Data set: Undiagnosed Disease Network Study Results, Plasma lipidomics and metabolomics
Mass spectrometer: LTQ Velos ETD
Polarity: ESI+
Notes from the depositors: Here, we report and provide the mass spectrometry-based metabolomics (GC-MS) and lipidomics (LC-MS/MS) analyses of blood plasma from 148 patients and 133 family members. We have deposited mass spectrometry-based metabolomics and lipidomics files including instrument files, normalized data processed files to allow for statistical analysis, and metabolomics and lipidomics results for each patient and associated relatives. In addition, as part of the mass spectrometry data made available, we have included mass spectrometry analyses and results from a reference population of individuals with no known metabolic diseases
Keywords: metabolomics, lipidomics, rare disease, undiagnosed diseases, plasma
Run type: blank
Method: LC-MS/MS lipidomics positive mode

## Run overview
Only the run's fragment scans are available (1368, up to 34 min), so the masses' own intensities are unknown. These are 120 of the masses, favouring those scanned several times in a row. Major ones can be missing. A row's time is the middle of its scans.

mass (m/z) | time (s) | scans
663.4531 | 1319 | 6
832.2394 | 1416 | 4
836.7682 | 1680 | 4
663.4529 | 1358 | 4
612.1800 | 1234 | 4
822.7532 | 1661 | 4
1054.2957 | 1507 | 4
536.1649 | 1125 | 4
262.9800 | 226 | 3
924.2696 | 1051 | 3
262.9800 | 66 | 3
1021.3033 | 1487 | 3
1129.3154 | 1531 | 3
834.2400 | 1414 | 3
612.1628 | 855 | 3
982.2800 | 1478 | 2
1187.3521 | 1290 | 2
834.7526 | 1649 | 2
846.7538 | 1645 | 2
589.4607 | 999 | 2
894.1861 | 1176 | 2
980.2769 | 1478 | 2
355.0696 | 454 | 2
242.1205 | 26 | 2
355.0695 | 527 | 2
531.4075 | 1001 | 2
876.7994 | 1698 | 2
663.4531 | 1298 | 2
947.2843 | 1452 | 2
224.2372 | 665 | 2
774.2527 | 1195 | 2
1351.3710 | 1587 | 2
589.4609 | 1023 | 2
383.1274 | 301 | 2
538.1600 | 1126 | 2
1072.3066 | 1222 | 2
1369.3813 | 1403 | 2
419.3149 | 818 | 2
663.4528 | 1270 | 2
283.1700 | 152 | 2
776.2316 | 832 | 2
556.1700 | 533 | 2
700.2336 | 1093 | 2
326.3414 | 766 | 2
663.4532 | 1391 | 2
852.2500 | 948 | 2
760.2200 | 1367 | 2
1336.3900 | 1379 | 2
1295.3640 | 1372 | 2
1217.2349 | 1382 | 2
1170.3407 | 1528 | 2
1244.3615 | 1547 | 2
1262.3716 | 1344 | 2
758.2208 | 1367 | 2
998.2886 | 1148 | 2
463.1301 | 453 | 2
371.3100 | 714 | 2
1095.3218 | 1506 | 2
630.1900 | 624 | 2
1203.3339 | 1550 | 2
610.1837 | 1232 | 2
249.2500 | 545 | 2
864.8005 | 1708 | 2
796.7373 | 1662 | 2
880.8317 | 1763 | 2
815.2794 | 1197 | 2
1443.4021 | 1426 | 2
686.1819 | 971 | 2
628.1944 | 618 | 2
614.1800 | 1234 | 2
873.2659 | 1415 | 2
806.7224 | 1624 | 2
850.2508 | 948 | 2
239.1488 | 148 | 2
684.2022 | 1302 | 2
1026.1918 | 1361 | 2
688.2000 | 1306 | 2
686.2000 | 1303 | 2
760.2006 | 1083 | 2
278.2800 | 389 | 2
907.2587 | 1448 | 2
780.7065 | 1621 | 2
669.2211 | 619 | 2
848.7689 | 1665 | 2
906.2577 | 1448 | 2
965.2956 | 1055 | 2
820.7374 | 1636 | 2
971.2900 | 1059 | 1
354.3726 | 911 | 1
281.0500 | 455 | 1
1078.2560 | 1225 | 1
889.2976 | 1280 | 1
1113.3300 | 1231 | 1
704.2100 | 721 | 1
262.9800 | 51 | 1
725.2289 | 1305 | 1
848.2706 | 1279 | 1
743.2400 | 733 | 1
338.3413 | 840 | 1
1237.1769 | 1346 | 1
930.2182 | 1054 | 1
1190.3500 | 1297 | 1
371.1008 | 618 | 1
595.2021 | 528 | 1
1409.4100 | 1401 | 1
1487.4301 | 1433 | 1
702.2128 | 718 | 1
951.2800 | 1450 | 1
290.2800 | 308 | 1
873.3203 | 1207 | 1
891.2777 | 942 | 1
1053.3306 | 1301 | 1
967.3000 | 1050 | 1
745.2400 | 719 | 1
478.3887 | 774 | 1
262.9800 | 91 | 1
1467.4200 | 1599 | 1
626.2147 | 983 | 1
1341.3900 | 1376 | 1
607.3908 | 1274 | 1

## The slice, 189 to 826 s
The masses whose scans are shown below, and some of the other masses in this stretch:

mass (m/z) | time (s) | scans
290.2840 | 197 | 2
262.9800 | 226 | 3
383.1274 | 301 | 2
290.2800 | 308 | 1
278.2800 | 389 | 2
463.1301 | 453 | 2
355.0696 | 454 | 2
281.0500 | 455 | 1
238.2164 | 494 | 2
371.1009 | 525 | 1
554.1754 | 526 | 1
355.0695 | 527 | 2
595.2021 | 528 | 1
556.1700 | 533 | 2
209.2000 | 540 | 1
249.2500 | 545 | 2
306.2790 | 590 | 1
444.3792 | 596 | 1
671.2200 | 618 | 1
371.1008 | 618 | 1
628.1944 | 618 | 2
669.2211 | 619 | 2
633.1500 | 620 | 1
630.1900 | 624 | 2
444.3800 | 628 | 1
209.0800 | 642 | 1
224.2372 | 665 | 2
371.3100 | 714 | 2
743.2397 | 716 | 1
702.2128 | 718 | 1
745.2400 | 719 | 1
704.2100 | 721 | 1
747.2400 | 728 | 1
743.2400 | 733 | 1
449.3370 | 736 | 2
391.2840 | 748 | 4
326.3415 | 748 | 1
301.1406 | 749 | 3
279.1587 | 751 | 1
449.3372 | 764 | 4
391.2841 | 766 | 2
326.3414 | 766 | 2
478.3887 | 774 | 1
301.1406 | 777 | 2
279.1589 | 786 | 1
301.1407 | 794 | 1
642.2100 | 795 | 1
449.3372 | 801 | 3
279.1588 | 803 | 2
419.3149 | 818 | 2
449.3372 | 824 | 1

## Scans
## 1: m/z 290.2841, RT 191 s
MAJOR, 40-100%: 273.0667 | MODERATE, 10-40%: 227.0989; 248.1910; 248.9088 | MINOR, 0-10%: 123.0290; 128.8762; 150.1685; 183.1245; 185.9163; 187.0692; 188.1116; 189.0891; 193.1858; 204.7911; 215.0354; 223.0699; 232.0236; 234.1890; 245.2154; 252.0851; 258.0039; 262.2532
Ion formula probably C20H36N+. Some main peaks are unassigned, so the spectrum may be mixed.

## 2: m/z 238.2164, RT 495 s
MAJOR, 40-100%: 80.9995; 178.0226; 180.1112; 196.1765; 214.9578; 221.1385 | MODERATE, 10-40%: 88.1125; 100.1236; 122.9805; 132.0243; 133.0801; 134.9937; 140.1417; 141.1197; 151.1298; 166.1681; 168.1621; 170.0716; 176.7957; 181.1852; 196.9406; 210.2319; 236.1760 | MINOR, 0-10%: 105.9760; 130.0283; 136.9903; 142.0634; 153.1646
Composition C15H28NO+; not identified further. A better scan would help confirm this. Some main peaks are unassigned, so the spectrum may be mixed.

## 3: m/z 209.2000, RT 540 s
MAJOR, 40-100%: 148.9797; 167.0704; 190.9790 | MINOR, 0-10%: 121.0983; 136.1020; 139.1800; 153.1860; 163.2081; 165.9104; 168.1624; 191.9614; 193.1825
Ion formula probably C13H25N2+. A better scan would help confirm this. Some main peaks are unassigned, so the spectrum may be mixed.

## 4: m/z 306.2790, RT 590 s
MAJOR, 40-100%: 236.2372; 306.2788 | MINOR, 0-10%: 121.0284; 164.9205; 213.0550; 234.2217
Ion formula probably C20H36NO+. Confidence 0.78.
Assigned peaks: m/z 234.2217 C16H28N+ loss of C4H8O | m/z 236.2372 C16H30N+ loss of C4H6O | m/z 306.2788 precursor

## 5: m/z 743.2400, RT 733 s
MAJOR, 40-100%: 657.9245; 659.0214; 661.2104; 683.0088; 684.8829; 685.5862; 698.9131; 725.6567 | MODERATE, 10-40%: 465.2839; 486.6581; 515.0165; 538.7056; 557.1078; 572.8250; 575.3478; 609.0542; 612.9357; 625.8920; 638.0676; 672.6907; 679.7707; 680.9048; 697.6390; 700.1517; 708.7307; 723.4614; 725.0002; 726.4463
Ion formula probably C33H43O19+. Some main peaks are unassigned, so the spectrum may be mixed.

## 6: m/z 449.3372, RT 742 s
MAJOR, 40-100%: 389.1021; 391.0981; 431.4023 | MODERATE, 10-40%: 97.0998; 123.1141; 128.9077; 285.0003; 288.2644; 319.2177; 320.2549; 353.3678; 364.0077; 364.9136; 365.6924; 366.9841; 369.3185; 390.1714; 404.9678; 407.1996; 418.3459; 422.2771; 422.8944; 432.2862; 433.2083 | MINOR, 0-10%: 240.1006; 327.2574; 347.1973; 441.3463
Ion formula probably C26H45N2O4+. A better scan would help confirm this. Some main peaks are unassigned, so the spectrum may be mixed.

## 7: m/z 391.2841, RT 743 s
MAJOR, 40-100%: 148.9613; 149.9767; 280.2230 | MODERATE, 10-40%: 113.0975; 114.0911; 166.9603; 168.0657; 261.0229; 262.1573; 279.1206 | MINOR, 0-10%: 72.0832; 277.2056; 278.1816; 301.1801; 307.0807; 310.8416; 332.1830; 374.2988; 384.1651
Ion formula probably C24H39O4+. Some main peaks are unassigned, so the spectrum may be mixed.

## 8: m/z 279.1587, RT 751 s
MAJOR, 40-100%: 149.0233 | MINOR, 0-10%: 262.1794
C16H23O4+; most likely C16H22O4 as [M+H]+. No structure assigned. Confidence 0.89. Likely class: Benzene and substituted derivatives.
Assigned peaks: m/z 149.0233 C8H5O3+

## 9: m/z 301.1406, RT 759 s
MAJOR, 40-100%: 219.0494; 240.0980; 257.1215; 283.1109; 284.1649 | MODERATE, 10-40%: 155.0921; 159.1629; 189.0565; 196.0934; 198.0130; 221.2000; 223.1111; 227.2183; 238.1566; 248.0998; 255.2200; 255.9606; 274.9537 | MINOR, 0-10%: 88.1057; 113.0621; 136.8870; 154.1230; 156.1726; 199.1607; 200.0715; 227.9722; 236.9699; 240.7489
Ion formula probably C16H22NaO4+. A better scan would help confirm this. Some main peaks are unassigned, so the spectrum may be mixed.

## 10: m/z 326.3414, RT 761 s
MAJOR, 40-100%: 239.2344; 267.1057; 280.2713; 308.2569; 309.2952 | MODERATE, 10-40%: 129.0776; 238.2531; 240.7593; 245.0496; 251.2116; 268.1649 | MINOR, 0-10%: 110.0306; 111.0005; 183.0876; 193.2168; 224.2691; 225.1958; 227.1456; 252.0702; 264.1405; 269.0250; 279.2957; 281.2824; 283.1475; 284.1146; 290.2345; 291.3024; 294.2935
Ion formula probably C21H44NO+. Some main peaks are unassigned, so the spectrum may be mixed.

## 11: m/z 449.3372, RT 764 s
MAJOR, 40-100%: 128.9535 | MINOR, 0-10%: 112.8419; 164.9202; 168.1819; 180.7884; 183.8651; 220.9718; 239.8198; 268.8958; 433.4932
Ion formula probably C26H45N2O4+. A better scan would help confirm this. Some main peaks are unassigned, so the spectrum may be mixed.

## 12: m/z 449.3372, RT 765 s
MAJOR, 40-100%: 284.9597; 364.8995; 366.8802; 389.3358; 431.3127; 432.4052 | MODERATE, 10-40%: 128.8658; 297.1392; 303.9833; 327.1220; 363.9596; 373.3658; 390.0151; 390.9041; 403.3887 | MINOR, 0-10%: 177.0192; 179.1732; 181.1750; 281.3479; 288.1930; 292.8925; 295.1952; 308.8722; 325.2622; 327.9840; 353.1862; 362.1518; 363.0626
Ion formula probably C26H45N2O4+. A better scan would help confirm this. Some main peaks are unassigned, so the spectrum may be mixed.

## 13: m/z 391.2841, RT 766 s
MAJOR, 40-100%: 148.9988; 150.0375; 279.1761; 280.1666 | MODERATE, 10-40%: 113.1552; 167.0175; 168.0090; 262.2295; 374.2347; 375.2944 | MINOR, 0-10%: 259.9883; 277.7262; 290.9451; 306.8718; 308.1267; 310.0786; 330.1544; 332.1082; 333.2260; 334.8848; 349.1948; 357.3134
Ion formula probably C24H39O4+. A better scan would help confirm this. Some main peaks are unassigned, so the spectrum may be mixed.

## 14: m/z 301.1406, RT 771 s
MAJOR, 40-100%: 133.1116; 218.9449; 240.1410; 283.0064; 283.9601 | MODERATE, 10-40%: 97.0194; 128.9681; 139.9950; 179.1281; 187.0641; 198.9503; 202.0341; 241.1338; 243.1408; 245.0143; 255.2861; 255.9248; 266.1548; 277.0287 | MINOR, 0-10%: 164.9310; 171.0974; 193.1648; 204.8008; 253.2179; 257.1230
Composition C16H22NaO4+; not identified further. This ion alone may not settle the call. Some main peaks are unassigned, so the spectrum may be mixed.

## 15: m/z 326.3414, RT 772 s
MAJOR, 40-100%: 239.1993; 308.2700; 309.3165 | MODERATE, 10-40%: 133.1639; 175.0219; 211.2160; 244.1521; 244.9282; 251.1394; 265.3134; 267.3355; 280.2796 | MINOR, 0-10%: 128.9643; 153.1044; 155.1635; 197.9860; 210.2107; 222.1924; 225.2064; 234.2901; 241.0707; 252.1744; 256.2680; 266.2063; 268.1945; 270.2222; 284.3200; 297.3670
Ion formula probably C21H44NO+. Some main peaks are unassigned, so the spectrum may be mixed.

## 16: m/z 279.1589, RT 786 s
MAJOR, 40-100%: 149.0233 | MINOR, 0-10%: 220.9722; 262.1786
C16H23O4+; most likely C16H22O4 as [M+H]+. No structure assigned. Confidence 0.98.
Assigned peaks: m/z 149.0233 C8H5O3+

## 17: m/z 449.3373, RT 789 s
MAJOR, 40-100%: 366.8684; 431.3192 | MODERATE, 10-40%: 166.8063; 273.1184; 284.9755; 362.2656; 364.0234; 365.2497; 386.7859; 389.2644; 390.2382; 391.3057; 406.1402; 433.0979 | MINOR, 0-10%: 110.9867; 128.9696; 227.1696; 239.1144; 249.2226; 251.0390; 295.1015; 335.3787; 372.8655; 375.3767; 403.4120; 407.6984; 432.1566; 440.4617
Ion formula probably C26H45N2O4+. Some main peaks are unassigned, so the spectrum may be mixed.

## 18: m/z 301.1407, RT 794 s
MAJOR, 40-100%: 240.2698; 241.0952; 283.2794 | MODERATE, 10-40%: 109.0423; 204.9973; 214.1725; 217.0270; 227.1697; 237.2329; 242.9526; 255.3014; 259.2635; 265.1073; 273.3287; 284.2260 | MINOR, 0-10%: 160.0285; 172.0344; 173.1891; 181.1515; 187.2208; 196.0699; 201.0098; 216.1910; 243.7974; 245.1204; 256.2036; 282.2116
Composition C16H22NaO4+; not identified further. This ion alone may not settle the call. Some main peaks are unassigned, so the spectrum may be mixed.

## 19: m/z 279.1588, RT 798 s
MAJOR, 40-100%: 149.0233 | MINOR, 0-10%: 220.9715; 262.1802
C16H23O4+; most likely C16H22O4 as [M+H]+. No structure assigned. Confidence 0.98.
Assigned peaks: m/z 149.0233 C8H5O3+

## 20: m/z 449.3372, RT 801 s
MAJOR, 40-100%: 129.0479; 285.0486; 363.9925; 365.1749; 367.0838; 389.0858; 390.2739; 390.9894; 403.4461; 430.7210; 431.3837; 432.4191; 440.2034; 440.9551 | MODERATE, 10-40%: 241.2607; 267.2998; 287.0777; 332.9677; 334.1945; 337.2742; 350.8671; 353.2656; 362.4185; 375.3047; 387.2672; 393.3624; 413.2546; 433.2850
Ion formula probably C26H45N2O4+. A better scan would help confirm this. Some main peaks are unassigned, so the spectrum may be mixed.

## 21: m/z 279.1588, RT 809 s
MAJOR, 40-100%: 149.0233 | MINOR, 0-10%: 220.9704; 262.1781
C16H23O4+; most likely C16H22O4 as [M+H]+. No structure assigned. Confidence 0.82.
Assigned peaks: m/z 149.0233 C8H5O3+
Structure candidates for C16H22O4 [M+H]+, most likely first: Dibutyl phthalate, CCCCOC(=O)c1ccccc1C(=O)OCCCC (30%) | Diisobutyl phthalate, CC(C)COC(=O)c1ccccc1C(=O)OCC(C)C (6%) | Octyl hydrogen phthalate, CCCCCCCCOC(=O)c1ccccc1C(=O)O (6%) | not listed (58%)

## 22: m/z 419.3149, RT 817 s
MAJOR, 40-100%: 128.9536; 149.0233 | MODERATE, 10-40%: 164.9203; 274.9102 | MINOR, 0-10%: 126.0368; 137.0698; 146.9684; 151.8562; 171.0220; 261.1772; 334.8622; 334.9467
Ion formula probably C26H43O4+. Confidence 0.70.
Assigned peaks: m/z 149.0233 C8H5O3+

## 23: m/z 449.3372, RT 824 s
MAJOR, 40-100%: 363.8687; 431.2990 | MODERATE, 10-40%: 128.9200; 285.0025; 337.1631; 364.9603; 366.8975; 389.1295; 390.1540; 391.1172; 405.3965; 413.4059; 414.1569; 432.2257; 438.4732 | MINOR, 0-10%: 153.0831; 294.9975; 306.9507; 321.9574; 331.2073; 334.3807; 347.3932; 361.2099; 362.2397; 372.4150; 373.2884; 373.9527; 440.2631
Ion formula probably C26H45N2O4+. A better scan would help confirm this. Some main peaks are unassigned, so the spectrum may be mixed.

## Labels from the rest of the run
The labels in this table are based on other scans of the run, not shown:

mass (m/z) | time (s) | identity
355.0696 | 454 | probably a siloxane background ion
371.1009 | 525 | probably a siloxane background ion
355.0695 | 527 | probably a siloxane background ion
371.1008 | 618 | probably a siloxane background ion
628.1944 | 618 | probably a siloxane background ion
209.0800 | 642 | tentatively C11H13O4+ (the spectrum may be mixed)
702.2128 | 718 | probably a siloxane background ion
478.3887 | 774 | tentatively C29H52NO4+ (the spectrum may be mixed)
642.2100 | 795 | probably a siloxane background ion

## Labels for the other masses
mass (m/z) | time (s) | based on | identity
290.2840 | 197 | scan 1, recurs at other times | tentatively C20H36N+ (the spectrum may be mixed) (perhaps background, or a peak's tail)
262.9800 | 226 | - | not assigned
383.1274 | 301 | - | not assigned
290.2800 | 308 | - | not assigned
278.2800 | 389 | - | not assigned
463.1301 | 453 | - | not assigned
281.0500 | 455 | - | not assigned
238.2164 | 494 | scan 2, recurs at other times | probably C15H28NO+ (the spectrum may be mixed) (perhaps background, or a peak's tail)
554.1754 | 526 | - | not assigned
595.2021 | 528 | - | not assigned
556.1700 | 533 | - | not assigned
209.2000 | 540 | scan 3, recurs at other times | tentatively C13H25N2+ (the spectrum may be mixed) (perhaps background, or a peak's tail)
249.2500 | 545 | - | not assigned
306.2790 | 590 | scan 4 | tentatively C20H36NO+
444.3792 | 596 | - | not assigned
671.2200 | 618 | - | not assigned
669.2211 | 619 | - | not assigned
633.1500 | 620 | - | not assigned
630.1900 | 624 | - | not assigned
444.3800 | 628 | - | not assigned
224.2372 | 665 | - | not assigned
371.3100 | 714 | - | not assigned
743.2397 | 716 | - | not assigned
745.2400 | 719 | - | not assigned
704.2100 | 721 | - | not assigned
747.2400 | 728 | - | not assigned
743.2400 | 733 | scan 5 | tentatively C33H43O19+ (the spectrum may be mixed)
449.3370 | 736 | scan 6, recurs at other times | tentatively C26H45N2O4+ (the spectrum may be mixed) (perhaps background, or a peak's tail)
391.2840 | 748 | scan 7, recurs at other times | tentatively C24H39O4+ (the spectrum may be mixed) (perhaps background, or a peak's tail)
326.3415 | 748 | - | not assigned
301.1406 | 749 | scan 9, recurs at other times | tentatively C16H22NaO4+ (the spectrum may be mixed) (perhaps background, or a peak's tail)
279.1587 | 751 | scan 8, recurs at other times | probably C16H22O4 [M+H]+ (perhaps background, or a peak's tail)
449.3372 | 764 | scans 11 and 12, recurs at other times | tentatively C26H45N2O4+ (the spectrum may be mixed) (perhaps background, or a peak's tail)
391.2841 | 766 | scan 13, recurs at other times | tentatively C24H39O4+ (the spectrum may be mixed) (perhaps background, or a peak's tail)
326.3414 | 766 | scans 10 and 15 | tentatively C21H44NO+ (the spectrum may be mixed)
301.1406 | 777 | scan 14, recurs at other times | probably C16H22NaO4+ (the spectrum may be mixed) (perhaps background, or a peak's tail)
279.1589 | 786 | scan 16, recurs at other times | probably C16H22O4 [M+H]+ (perhaps background, or a peak's tail)
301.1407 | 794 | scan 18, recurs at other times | probably C16H22NaO4+ (the spectrum may be mixed) (perhaps background, or a peak's tail)
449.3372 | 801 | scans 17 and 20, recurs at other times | tentatively C26H45N2O4+ (the spectrum may be mixed) (perhaps background, or a peak's tail)
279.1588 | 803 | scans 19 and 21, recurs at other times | probably C16H22O4 [M+H]+ (perhaps background, or a peak's tail)
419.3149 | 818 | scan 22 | tentatively C26H43O4+
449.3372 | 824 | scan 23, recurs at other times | tentatively C26H45N2O4+ (the spectrum may be mixed) (perhaps background, or a peak's tail)